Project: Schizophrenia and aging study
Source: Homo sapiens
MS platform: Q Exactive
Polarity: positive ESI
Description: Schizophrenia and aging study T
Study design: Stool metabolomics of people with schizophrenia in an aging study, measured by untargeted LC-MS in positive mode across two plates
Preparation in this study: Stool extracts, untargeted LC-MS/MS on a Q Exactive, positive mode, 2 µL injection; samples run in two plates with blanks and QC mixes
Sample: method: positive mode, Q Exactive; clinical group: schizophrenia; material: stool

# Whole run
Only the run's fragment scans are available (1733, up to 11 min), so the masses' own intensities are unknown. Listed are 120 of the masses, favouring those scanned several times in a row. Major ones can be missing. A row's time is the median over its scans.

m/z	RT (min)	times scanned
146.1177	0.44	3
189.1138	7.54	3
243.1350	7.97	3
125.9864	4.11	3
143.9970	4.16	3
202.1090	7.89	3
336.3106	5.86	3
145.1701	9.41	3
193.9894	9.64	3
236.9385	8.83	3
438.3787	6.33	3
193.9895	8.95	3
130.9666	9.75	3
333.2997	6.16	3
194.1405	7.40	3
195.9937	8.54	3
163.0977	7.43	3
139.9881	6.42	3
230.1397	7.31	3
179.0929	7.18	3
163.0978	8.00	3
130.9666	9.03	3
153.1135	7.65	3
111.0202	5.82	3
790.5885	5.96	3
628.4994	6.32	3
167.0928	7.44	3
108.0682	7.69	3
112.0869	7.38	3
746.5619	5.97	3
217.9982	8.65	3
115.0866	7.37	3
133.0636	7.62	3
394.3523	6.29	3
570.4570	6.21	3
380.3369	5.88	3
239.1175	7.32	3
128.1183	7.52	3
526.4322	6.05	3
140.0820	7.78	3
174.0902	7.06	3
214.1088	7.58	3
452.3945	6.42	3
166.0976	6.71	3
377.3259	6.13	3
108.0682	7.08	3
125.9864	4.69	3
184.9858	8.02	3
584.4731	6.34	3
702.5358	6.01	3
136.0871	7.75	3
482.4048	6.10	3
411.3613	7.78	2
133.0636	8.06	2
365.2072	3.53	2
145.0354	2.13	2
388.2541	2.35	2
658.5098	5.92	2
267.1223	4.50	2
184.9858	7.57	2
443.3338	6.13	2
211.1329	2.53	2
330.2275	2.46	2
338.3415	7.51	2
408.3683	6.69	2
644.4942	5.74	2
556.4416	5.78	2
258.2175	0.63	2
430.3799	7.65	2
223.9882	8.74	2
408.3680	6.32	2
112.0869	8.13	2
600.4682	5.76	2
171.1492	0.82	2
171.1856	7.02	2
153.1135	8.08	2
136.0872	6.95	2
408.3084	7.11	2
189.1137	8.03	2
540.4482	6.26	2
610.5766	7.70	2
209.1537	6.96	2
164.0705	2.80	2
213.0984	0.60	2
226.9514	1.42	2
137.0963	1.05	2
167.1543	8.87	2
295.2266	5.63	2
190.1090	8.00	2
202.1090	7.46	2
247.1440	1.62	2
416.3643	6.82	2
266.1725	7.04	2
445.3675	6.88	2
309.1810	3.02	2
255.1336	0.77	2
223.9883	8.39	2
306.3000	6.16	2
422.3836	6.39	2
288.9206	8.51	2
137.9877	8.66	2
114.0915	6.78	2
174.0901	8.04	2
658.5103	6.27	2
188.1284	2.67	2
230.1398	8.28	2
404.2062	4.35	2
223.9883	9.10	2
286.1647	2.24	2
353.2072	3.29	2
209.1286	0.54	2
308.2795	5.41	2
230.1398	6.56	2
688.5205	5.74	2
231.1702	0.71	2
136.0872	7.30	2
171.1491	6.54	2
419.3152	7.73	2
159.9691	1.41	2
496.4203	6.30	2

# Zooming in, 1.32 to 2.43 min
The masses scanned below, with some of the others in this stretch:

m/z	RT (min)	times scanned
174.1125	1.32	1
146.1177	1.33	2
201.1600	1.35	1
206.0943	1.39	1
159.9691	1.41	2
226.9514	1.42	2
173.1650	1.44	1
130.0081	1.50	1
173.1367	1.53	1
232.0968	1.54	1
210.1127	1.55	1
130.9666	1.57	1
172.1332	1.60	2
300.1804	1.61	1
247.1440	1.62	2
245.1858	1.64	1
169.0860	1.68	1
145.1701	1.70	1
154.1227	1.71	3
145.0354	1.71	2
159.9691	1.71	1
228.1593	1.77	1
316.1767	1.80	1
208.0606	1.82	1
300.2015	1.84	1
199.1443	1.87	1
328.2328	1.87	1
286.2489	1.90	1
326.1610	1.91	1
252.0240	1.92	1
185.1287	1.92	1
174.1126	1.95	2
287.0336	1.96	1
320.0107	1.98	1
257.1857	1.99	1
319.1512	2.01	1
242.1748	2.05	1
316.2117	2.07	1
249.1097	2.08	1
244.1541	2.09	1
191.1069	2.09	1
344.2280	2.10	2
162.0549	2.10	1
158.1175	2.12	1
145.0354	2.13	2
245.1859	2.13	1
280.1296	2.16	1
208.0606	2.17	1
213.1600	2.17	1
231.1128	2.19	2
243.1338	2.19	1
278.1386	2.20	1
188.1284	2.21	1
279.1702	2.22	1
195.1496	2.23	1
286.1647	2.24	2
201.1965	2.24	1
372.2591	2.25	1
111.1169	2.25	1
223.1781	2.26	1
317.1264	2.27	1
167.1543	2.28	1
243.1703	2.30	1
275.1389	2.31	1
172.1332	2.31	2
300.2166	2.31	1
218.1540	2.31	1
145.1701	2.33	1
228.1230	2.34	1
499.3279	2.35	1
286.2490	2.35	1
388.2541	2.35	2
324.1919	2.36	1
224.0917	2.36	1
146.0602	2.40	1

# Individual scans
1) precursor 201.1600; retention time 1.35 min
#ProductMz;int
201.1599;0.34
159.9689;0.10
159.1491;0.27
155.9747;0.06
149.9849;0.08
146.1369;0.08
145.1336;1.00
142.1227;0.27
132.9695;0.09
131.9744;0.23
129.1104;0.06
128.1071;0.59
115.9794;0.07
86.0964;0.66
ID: [M+H]+ of C10H20N2O2; a weak lead is CCC(=O)NCCCCCNC(C)=O or something close to it. The candidate was generated in silico. Class: Carboxylic acids and derivatives.
Peak assignments:
  m/z 86.0964 C5H12N+
  m/z 128.1071 C7H14NO+ (C3H7NO lost)
  m/z 142.1227 C8H16NO+ (C2H5NO lost)
  m/z 145.1336 C7H17N2O+ (C3H4O lost)
  m/z 159.1491 C8H19N2O+ (C2H2O lost)
  m/z 201.1599 precursor

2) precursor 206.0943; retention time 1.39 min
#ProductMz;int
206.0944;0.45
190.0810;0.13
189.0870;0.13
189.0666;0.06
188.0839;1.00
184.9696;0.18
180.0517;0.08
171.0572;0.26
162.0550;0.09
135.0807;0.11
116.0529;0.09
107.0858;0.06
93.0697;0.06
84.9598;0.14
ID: Tentative formulas, best first: C9H17ClNO2+, score 0.16. Precursor loses H2O to 188.0839, H2O + NH3 to 171.0572. By mass alone: 135.0807 C9H11O+, 107.0858 C8H11+.

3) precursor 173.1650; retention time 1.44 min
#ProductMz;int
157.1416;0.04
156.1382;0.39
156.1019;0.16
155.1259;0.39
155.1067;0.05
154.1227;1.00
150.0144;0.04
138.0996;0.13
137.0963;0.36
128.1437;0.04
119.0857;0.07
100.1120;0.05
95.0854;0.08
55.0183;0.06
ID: Best ion formula, uncertain: C9H21N2O+. The call may need more than this one scan. Much of the strong signal is not assigned to this ion.

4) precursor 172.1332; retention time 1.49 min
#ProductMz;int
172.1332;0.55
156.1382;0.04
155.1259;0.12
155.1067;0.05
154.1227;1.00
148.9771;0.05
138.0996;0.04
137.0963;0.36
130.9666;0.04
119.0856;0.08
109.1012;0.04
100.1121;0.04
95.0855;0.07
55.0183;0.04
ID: gabapentin, C9H17NO2, [M+H]+, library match (level 2). SMILES NCC1(CC(=O)O)CCCCC1. Belongs to Organic acids and derivatives / Carboxylic acids and derivatives.
Peak assignments:
  m/z 55.0183 C3H3O+
  m/z 95.0855 C7H11+ (C2H7NO2 lost)
  m/z 109.1012 C8H13+ (CH5NO2 lost)
  m/z 119.0856 C9H11+ (2 H2O + NH3 lost)
  m/z 137.0963 C9H13O+ (H2O + NH3 lost)
  m/z 154.1227 C9H16NO+ (H2O lost)
  m/z 155.1067 C9H15O2+ (NH3 lost)
  m/z 172.1332 precursor

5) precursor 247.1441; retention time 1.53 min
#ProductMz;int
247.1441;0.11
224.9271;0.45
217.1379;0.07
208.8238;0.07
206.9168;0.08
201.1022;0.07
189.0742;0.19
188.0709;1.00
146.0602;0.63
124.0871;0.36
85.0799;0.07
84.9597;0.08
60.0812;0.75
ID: Tentatively Hypaphorine, C[N+](C)(C)C(Cc1c[nH]c2ccccc12)C(=O)O (C14H19N2O2, [M]+). This scan alone may not settle the call.
Possible structures for C14H19N2O2 [M]+ (probability):
  Hypaphorine, C[N+](C)(C)C(Cc1c[nH]c2ccccc12)C(=O)O: 0.60
  something else: 0.40
Peak assignments:
  m/z 60.0812 C3H10N+
  m/z 146.0602 C9H8NO+
  m/z 188.0709 C11H10NO2+ (C3H9N lost)
  m/z 201.1022 C12H13N2O+ (C2H6O lost)
  m/z 247.1441 precursor

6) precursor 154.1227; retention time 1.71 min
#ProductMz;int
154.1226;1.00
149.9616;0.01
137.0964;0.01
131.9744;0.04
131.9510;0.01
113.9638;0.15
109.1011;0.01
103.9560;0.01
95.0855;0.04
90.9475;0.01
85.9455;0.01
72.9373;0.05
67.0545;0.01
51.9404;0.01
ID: Reads as inorganic or metal-containing ion.

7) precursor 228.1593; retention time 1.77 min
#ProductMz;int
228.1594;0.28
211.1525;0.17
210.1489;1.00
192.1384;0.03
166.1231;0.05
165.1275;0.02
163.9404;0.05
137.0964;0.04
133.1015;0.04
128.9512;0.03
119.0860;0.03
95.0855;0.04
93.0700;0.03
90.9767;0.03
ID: C12H22NO3+; most likely C12H21NO3 as [M+H]+. No structure assigned.
Peak assignments:
  m/z 95.0855 C7H11+
  m/z 166.1231 C10H16NO+ (C2H6O2 lost)
  m/z 210.1489 C12H20NO2+ (H2O lost)
  m/z 228.1594 precursor

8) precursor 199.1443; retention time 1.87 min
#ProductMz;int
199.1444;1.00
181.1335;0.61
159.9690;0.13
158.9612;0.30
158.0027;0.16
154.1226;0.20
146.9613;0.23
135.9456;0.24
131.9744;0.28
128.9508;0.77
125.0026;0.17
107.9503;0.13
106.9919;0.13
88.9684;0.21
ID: Composition C10H19N2O2+; not identified further. This ion alone may not settle the call. Much of the strong signal is not assigned to this ion.

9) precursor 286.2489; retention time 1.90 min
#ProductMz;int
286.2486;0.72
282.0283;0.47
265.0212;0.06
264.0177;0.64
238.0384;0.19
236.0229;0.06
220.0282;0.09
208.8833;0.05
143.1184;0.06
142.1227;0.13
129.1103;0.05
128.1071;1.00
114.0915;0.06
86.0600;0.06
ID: Best ion formula, uncertain: C15H32N3O2+. This scan alone may not settle the call.

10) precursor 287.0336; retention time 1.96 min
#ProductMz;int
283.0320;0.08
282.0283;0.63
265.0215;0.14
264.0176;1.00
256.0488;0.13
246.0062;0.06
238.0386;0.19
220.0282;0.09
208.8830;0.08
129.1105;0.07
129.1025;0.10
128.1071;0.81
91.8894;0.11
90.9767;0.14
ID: No confident match or formula.

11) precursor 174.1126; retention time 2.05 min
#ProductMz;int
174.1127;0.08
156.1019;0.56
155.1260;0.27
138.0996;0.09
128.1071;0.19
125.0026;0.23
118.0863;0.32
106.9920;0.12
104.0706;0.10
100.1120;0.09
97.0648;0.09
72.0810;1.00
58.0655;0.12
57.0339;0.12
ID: C8H16NO3+; most likely C8H15NO3 as [M+H]+. No structure assigned. Class: Carboxylic acids and derivatives.
Possible structures for C8H15NO3 [M+H]+ (probability):
  3-methyl-2-(propanoylamino)butanoic acid, CCC(=O)NC(C(=O)O)C(C)C: 0.30
  2-(propanoylamino)pentanoic acid, CCCC(NC(=O)CC)C(=O)O: 0.08
  something else: 0.62
Peak assignments:
  m/z 57.0339 C3H5O+
  m/z 58.0655 C3H8N+
  m/z 72.0810 C4H10N+
  m/z 97.0648 C6H9O+ (C2H7NO2 lost)
  m/z 100.1120 C6H14N+ (C2H2O3 lost)
  m/z 104.0706 C4H10NO2+ (C4H6O lost)
  m/z 118.0863 C5H12NO2+ (C3H4O lost)
  m/z 128.1071 C7H14NO+ (CH2O2 lost)
  m/z 156.1019 C8H14NO2+ (H2O lost)
  m/z 174.1127 precursor

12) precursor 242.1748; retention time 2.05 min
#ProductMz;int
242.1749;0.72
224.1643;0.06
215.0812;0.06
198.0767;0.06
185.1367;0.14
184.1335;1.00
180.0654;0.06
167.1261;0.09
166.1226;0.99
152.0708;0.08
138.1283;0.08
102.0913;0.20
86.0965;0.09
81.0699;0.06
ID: C13H24NO3+; most likely C13H23NO3 as [M+H]+. No structure assigned.
Peak assignments:
  m/z 81.0699 C6H9+
  m/z 86.0965 C5H12N+
  m/z 102.0913 C5H12NO+
  m/z 138.1283 C9H16N+
  m/z 166.1226 C10H16NO+ (C3H8O2 lost)
  m/z 184.1335 C10H18NO2+ (C3H6O lost)
  m/z 224.1643 C13H22NO2+ (H2O lost)
  m/z 242.1749 precursor

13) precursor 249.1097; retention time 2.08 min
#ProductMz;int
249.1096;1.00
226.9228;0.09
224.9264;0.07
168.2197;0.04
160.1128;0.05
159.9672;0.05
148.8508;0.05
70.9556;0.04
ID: Composition C12H18NaO4+; not identified further. This ion alone may not settle the call.

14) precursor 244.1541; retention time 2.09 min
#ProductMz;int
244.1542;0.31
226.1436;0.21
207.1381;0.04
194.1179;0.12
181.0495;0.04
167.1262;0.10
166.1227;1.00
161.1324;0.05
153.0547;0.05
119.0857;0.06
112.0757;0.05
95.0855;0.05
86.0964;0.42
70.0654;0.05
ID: Composition C12H22NO4+; not identified further. Class: Carboxylic acids and derivatives.
Peak assignments:
  m/z 70.0654 C4H8N+
  m/z 86.0964 C5H12N+
  m/z 95.0855 C7H11+
  m/z 112.0757 C6H10NO+
  m/z 119.0857 C9H11+
  m/z 166.1227 C10H16NO+ (C2H6O3 lost)
  m/z 194.1179 C11H16NO2+
  m/z 226.1436 C12H20NO3+ (H2O lost)
  m/z 244.1542 precursor

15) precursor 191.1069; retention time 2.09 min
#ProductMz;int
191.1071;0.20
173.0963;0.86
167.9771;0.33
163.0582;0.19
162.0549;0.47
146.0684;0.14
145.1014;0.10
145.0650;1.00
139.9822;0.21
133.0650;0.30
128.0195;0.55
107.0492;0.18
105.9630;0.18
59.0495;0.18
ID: Composition C12H15O2+; not identified further.
Peak assignments:
  m/z 59.0495 C3H7O+
  m/z 107.0492 C7H7O+ (C5H8O lost)
  m/z 133.0650 C9H9O+ (C3H6O lost)
  m/z 145.0650 C10H9O+ (C2H6O lost)
  m/z 145.1014 C11H13+ (CH2O2 lost)
  m/z 173.0963 C12H13O+ (H2O lost)
  m/z 191.1071 precursor

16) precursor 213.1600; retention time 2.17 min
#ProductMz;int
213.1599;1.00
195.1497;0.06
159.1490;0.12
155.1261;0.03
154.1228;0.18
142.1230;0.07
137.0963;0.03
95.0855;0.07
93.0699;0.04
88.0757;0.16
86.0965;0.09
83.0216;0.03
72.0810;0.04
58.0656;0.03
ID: Composition C11H21N2O2+; not identified further.
Peak assignments:
  m/z 58.0656 C3H8N+
  m/z 72.0810 C4H10N+
  m/z 86.0965 C5H12N+
  m/z 88.0757 C4H10NO+
  m/z 93.0699 C7H9+
  m/z 95.0855 C7H11+
  m/z 137.0963 C9H13O+ (C2H8N2O lost)
  m/z 142.1230 C8H16NO+ (C3H5NO lost)
  m/z 154.1228 C9H16NO+ (C2H5NO lost)
  m/z 159.1490 C8H19N2O+ (C3H2O lost)
  m/z 195.1497 C11H19N2O+ (H2O lost)
  m/z 213.1599 precursor

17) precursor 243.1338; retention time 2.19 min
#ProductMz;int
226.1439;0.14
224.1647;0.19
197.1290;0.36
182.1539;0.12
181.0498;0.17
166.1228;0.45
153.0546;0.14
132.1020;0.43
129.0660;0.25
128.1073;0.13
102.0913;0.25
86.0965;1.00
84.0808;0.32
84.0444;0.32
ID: Composition C11H19N2O4+; not identified further. Class: Carboxylic acids and derivatives.
Possible structures (probability):
  Pyroglutamylleucine, CC(C)CC(NC(=O)C1CCC(=O)N1)C(=O)O as [M+H]+: 0.22
  CC(C)CC1NC(=O)C(CCC(=O)O)NC1=O as [M+H]+: 0.11
  Glu-Leu, CC(C)CC(NC(=O)C(N)CCC(=O)O)C(=O)O as [M+H-H2O]+: 0.06
  PyroglutamylIsoleucine, CCC(C)C(NC(=O)C1CCC(=O)N1)C(=O)O as [M+H]+: 0.04
  something else: 0.57
Peak assignments:
  m/z 84.0444 C4H6NO+
  m/z 84.0808 C5H10N+
  m/z 86.0965 C5H12N+
  m/z 102.0913 C5H12NO+
  m/z 128.1073 C7H14NO+
  m/z 129.0660 C5H9N2O2+
  m/z 132.1020 C6H14NO2+
  m/z 153.0546 C8H9O3+ (C3H10N2O lost)
  m/z 166.1228 C10H16NO+ (CH3NO3 lost)
  m/z 197.1290 C10H17N2O2+ (CH2O2 lost)

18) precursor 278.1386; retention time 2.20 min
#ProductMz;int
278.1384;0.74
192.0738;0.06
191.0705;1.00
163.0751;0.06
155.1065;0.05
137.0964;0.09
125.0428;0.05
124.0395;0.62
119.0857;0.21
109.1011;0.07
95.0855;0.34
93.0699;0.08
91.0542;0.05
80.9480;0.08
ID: C15H20NO4+; most likely C15H19NO4 as [M+H]+. No structure assigned.
Peak assignments:
  m/z 91.0542 C7H7+
  m/z 93.0699 C7H9+
  m/z 95.0855 C7H11+
  m/z 109.1011 C8H13+
  m/z 119.0857 C9H11+
  m/z 124.0395 C6H6NO2+
  m/z 137.0964 C9H13O+
  m/z 155.1065 C9H15O2+
  m/z 163.0751 C10H11O2+
  m/z 191.0705 C11H11O3+ (C4H9NO lost)
  m/z 278.1384 precursor

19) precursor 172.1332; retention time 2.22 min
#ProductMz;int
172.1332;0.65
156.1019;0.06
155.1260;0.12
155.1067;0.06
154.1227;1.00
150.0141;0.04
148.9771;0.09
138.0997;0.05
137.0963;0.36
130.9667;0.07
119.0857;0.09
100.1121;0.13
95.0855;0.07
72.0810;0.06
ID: Tentative: gabapentin (C9H17NO2, [M+H]+), NCC1(CC(=O)O)CCCCC1, or a close isomer. Compound class: Organic acids and derivatives > Carboxylic acids and derivatives.
Peak assignments:
  m/z 95.0855 C7H11+ (C2H7NO2 lost)
  m/z 119.0857 C9H11+ (2 H2O + NH3 lost)
  m/z 137.0963 C9H13O+ (H2O + NH3 lost)
  m/z 154.1227 C9H16NO+ (H2O lost)
  m/z 155.1067 C9H15O2+ (NH3 lost)
  m/z 172.1332 precursor

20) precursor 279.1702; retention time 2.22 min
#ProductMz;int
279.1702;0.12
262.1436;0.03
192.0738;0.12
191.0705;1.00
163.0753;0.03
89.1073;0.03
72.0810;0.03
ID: C15H23N2O3+; most likely C15H22N2O3 as [M+H]+. No structure assigned. Class: Cinnamic acids and derivatives.
Possible structures for C15H22N2O3 [M+H]+ (probability):
  N-(4-aminobutyl)-3-(3,4-dimethoxyphenyl)prop-2-enamide, COc1ccc(C=CC(=O)NCCCCN)cc1OC (in silico): 0.18
  something else: 0.82
Peak assignments:
  m/z 191.0705 C11H11O3+ (C4H12N2 lost)
  m/z 279.1702 precursor

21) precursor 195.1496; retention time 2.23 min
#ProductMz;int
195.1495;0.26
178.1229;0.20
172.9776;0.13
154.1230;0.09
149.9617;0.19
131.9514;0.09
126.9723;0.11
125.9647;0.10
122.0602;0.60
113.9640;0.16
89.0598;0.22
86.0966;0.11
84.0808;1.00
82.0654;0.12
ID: Best ion formula, uncertain: C11H19N2O+. This ion alone may not settle the call.
Peak assignments:
  m/z 82.0654 C5H8N+
  m/z 84.0808 C5H10N+
  m/z 86.0966 C5H12N+
  m/z 122.0602 C7H8NO+ (C4H11N lost)
  m/z 154.1230 C9H16NO+ (C2H3N lost)
  m/z 178.1229 C11H16NO+ (NH3 lost)
  m/z 195.1495 precursor

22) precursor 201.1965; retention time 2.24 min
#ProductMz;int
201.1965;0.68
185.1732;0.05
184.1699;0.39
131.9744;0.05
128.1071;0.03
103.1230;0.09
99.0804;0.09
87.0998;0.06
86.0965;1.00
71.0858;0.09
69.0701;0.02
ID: [M+H]+ of C11H24N2O; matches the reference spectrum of CCCCCC(=O)NCCCCCN.
Peak assignments:
  m/z 69.0701 C5H9+
  m/z 71.0858 C5H11+ (*CCCCC)
  m/z 86.0965 C5H12N+ (*CCCCCN)
  m/z 99.0804 C6H11O+ (*C(=O)CCCCC)
  m/z 103.1230 C5H15N2+ (*NCCCCCN)
  m/z 128.1071 C7H14NO+ (*CNC(=O)CCCCC)
  m/z 184.1699 C11H22NO+ (NH3 lost)
  m/z 201.1965 precursor

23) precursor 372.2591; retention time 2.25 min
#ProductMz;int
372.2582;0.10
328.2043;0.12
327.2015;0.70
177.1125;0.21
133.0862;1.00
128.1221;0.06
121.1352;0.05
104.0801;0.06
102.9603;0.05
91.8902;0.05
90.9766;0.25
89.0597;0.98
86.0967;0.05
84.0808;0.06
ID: C16H38NO8+; most likely C16H34O8 as [M+NH4]+. No structure assigned. Class: Organooxygen compounds.
Possible structures for C16H34O8 [M+NH4]+ (probability):
  CCOCCOCCOCCOCCOCCOCCOCCO: 0.20
  something else: 0.80
Peak assignments:
  m/z 89.0597 C4H9O2+
  m/z 133.0862 C6H13O3+
  m/z 177.1125 C8H17O4+
  m/z 327.2015 C14H31O8+ (C2H7N lost)
  m/z 372.2582 precursor

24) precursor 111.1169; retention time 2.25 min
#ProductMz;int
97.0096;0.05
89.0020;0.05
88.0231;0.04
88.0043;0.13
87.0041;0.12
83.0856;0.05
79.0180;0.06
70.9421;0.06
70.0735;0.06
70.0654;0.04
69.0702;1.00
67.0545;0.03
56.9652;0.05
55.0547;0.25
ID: Composition C8H15+; not identified further.
Peak assignments:
  m/z 55.0547 C4H7+ (C4H8 lost)
  m/z 69.0702 C5H9+ (C3H6 lost)
  m/z 83.0856 C6H11+ (C2H4 lost)

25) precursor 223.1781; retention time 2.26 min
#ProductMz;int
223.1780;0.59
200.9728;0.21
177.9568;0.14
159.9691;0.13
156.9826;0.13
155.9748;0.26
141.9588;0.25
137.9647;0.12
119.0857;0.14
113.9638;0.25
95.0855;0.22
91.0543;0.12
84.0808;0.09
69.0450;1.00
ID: Elutes with scan 22, and together they fit one molecule, C11H24N2O, as [M+H]+ there and [M+Na]+ here. The ion is then C11H24N2NaO+.

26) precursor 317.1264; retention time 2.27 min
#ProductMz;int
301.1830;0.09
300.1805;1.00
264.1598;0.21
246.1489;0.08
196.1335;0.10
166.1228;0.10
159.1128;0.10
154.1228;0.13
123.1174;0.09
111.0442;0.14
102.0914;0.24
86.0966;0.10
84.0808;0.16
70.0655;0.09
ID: Comes out with scan 20, and together they fit one molecule, C15H22N2O3, as [M+H]+ there and [M+K]+ here. The ion is then C15H22KN2O3+.

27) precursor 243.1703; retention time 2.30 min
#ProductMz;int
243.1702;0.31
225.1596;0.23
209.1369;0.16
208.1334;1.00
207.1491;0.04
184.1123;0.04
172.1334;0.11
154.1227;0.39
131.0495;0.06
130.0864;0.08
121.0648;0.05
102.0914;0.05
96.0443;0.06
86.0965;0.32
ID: Composition C12H23N2O3+; not identified further.
Peak assignments:
  m/z 86.0965 C5H12N+
  m/z 96.0443 C5H6NO+
  m/z 102.0914 C5H12NO+
  m/z 121.0648 C8H9O+
  m/z 130.0864 C6H12NO2+
  m/z 131.0495 C9H7O+
  m/z 154.1227 C9H16NO+ (C3H7NO2 lost)
  m/z 172.1334 C9H18NO2+ (C3H5NO lost)
  m/z 207.1491 C12H19N2O+ (2 H2O lost)
  m/z 208.1334 C12H18NO2+ (H2O + NH3 lost)
  m/z 225.1596 C12H21N2O2+ (H2O lost)
  m/z 243.1702 precursor

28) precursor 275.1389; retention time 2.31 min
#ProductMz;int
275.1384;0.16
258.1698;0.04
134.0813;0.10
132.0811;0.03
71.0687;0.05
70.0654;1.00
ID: C15H19N2O3+; most likely C15H18N2O3 as [M+H]+. No structure assigned. Class: Carboxylic acids and derivatives.
Possible structures for C15H18N2O3 [M+H]+ (probability):
  O=C(O)C1Cc2ccccc2CN1C(=O)C1CCCN1: 0.32
  O=C(NC1(C(=O)O)Cc2ccccc2C1)C1CCCN1 (in silico): 0.05
  O=C(O)C1c2ccccc2CCN1C(=O)C1CCCN1: 0.04
  something else: 0.59
Peak assignments:
  m/z 70.0654 C4H8N+
  m/z 134.0813 C5H12NO3+
  m/z 275.1384 precursor

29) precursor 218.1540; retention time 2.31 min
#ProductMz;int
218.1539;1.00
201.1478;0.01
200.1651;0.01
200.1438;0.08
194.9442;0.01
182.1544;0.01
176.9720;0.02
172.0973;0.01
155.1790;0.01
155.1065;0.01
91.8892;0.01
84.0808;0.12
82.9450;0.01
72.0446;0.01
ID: C14H20NO+; most likely C14H19NO as [M+H]+. No structure assigned.
Peak assignments:
  m/z 72.0446 C3H6NO+
  m/z 84.0808 C5H10N+
  m/z 200.1438 C14H18N+ (H2O lost)
  m/z 218.1539 precursor

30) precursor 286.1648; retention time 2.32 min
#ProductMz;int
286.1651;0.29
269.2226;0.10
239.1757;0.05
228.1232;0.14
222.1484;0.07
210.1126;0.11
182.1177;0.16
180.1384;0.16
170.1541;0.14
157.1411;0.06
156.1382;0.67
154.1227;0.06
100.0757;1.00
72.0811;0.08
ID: C14H24NO5+; most likely C14H23NO5 as [M+H]+. No structure assigned.
Possible structures for C14H23NO5 [M+H]+ (probability):
  1-O-methyl 4-O-(5-morpholin-4-ylpentyl) (E)-but-2-enedioate, COC(=O)C=CC(=O)OCCCCCN1CCOCC1: 0.06
  C=CCOC(=O)C1CCC(O)CN1C(=O)OC(C)(C)C: 0.04
  something else: 0.90
Peak assignments:
  m/z 72.0811 C4H10N+
  m/z 100.0757 C5H10NO+
  m/z 154.1227 C9H16NO+
  m/z 156.1382 C9H18NO+
  m/z 170.1541 C10H20NO+
  m/z 180.1384 C11H18NO+
  m/z 182.1177 C10H16NO2+
  m/z 210.1126 C11H16NO3+ (C3H8O2 lost)
  m/z 222.1484 C13H20NO2+ (CH2O2 + H2O lost)
  m/z 228.1232 C11H18NO4+ (C3H6O lost)
  m/z 286.1651 precursor

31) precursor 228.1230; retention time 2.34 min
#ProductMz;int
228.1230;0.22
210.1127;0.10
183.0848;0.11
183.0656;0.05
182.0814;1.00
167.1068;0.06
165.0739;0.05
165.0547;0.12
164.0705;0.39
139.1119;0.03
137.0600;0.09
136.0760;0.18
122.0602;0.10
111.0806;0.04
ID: Composition C11H18NO4+; not identified further.
Peak assignments:
  m/z 111.0806 C7H11O+
  m/z 122.0602 C7H8NO+
  m/z 136.0760 C8H10NO+ (C3H8O3 lost)
  m/z 137.0600 C8H9O2+ (C3H9NO2 lost)
  m/z 164.0705 C9H10NO2+
  m/z 165.0547 C9H9O3+
  m/z 167.1068 C10H15O2+ (CH3NO2 lost)
  m/z 182.0814 C9H12NO3+ (C2H6O lost)
  m/z 183.0656 C9H11O4+ (C2H7N lost)
  m/z 210.1127 C11H16NO3+ (H2O lost)
  m/z 228.1230 precursor

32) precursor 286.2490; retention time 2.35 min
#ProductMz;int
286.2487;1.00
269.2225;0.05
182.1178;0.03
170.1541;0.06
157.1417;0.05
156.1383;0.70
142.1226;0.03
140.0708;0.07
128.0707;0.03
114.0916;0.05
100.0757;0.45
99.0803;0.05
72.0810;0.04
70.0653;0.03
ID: C15H32N3O2+; most likely C15H31N3O2 as [M+H]+. No structure assigned.
Possible structures for C15H31N3O2 [M+H]+ (probability):
  CCCCCC(=O)NCCCCNCCCNC(C)=O (in silico): 0.09
  CC(=O)NCCCCNCCCNC(=O)C(C)C(C)C (in silico): 0.04
  CCCCCC(=O)NCCCNCCCCNC(C)=O (in silico): 0.04
  CC(=O)NCCCNCCCCNC(=O)C(C)C(C)C (in silico): 0.03
  something else: 0.80
Peak assignments:
  m/z 70.0653 C4H8N+
  m/z 72.0810 C4H10N+
  m/z 99.0803 C6H11O+
  m/z 100.0757 C5H10NO+
  m/z 114.0916 C6H12NO+
  m/z 128.0707 C6H10NO2+
  m/z 140.0708 C7H10NO2+
  m/z 142.1226 C8H16NO+
  m/z 156.1383 C9H18NO+
  m/z 170.1541 C10H20NO+
  m/z 269.2225 C15H29N2O2+ (NH3 lost)
  m/z 286.2487 precursor

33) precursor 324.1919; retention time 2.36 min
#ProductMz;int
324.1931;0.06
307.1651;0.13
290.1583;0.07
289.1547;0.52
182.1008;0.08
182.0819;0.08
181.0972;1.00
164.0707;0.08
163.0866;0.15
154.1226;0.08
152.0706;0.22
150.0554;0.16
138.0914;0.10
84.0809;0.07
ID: Composition C16H26N3O4+; not identified further.
Peak assignments:
  m/z 84.0809 C5H10N+
  m/z 138.0914 C8H12NO+
  m/z 150.0554 C8H8NO2+
  m/z 152.0706 C8H10NO2+
  m/z 154.1226 C9H16NO+
  m/z 163.0866 C9H11N2O+
  m/z 164.0707 C9H10NO2+
  m/z 181.0972 C9H13N2O2+
  m/z 182.0819 C9H12NO3+
  m/z 289.1547 C16H21N2O3+ (H2O + NH3 lost)
  m/z 307.1651 C16H23N2O4+ (NH3 lost)
  m/z 324.1931 precursor

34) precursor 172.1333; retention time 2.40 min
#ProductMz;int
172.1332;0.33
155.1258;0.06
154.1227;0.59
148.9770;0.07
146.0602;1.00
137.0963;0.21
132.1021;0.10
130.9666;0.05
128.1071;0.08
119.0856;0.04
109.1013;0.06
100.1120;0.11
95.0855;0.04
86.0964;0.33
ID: Composition C9H18NO2+; not identified further.
Possible structures for C9H17NO2 [M+H]+ (probability):
  gabapentin, NCC1(CC(=O)O)CCCCC1: 0.14
  something else: 0.86
Peak assignments:
  m/z 86.0964 C5H12N+ (C4H6O2 lost)
  m/z 95.0855 C7H11+ (C2H7NO2 lost)
  m/z 100.1120 C6H14N+ (C3H4O2 lost)
  m/z 109.1013 C8H13+ (CH5NO2 lost)
  m/z 128.1071 C7H14NO+ (C2H4O lost)
  m/z 132.1021 C6H14NO2+ (C3H4 lost)
  m/z 137.0963 C9H13O+ (H2O + NH3 lost)
  m/z 154.1227 C9H16NO+ (H2O lost)
  m/z 172.1332 precursor

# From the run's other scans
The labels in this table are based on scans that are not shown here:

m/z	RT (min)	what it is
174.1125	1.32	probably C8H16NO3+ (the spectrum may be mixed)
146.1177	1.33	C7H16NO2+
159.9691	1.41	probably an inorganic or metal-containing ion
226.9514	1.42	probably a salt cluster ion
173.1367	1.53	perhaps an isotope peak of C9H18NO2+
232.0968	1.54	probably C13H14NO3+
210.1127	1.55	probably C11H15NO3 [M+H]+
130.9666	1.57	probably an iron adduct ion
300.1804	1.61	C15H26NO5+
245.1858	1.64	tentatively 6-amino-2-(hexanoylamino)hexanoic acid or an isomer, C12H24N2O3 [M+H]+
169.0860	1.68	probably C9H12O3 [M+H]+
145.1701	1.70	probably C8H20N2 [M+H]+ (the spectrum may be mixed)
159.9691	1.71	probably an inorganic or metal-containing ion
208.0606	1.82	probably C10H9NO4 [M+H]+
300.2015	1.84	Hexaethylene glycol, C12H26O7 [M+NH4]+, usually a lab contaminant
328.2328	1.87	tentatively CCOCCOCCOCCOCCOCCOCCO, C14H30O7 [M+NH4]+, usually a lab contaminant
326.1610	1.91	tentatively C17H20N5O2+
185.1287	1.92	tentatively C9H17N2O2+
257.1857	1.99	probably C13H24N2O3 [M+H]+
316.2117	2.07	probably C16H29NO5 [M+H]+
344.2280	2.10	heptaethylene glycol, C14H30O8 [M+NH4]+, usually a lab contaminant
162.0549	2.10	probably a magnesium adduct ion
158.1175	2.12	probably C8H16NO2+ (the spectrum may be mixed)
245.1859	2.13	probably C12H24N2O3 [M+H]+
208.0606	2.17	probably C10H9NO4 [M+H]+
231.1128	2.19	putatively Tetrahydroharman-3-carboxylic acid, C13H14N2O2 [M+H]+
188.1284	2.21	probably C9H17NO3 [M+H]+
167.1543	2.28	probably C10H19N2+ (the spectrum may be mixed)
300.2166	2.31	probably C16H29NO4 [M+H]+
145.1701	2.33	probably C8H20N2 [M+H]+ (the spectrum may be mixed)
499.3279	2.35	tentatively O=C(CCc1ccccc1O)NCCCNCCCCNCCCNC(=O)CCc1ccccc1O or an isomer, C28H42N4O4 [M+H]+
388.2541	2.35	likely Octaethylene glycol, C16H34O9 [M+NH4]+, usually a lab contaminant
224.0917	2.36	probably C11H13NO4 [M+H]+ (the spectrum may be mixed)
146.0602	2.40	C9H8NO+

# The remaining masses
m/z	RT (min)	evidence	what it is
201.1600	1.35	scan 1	tentatively CCC(=O)NCCCCCNC(C)=O or an isomer, C10H20N2O2 [M+H]+
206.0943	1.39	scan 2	unknown
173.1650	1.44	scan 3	tentatively C9H21N2O+ (the spectrum may be mixed)
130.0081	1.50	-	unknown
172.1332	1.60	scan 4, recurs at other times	putatively gabapentin, C9H17NO2 [M+H]+ (perhaps background, or a peak's tail)
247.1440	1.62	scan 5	tentatively Hypaphorine, C14H19N2O2 [M]+
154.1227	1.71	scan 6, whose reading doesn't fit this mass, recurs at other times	unknown (perhaps background, or a peak's tail)
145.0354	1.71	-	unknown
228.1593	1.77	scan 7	probably C12H21NO3 [M+H]+
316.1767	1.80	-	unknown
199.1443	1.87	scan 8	probably C10H19N2O2+ (the spectrum may be mixed)
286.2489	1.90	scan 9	tentatively C15H32N3O2+
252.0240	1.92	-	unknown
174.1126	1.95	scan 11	probably C8H15NO3 [M+H]+
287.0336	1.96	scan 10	unknown
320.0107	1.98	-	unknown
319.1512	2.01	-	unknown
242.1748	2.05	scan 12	probably C13H23NO3 [M+H]+
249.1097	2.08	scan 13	probably C12H18NaO4+
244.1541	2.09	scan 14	C12H22NO4+
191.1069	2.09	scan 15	C12H15O2+
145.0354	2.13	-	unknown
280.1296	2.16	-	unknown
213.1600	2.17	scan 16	C11H21N2O2+
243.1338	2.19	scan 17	C11H19N2O4+
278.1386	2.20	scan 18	probably C15H19NO4 [M+H]+
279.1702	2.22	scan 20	probably C15H22N2O3 [M+H]+
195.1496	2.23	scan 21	tentatively C11H19N2O+
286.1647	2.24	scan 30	probably C14H23NO5 [M+H]+
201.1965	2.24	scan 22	putatively CCCCCC(=O)NCCCCCN, C11H24N2O [M+H]+
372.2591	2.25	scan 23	probably C16H34O8 [M+NH4]+
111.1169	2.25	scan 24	C8H15+
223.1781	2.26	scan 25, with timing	probably [M+Na]+ of the molecule that gives 201.1965 (putatively CCCCCC(=O)NCCCCCN)
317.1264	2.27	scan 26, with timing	probably [M+K]+ of the molecule that gives 279.1702 (C15H22N2O3)
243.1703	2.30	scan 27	C12H23N2O3+
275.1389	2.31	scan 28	probably C15H18N2O3 [M+H]+
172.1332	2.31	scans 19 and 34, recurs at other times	tentatively gabapentin or an isomer, C9H17NO2 [M+H]+ (perhaps background, or a peak's tail)
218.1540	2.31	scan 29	probably C14H19NO [M+H]+
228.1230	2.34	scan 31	C11H18NO4+
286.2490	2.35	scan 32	probably C15H31N3O2 [M+H]+
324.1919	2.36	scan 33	C16H26N3O4+

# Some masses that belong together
- At 2.22 min, 2 masses probably come from one molecule, C15H22N2O3: 279.1702 [M+H]+ and 317.1264 [M+K]+.
- At 2.24 min, 2 masses probably come from one molecule, putatively CCCCCC(=O)NCCCCCN (C11H24N2O): 201.1965 [M+H]+ and 223.1781 [M+Na]+.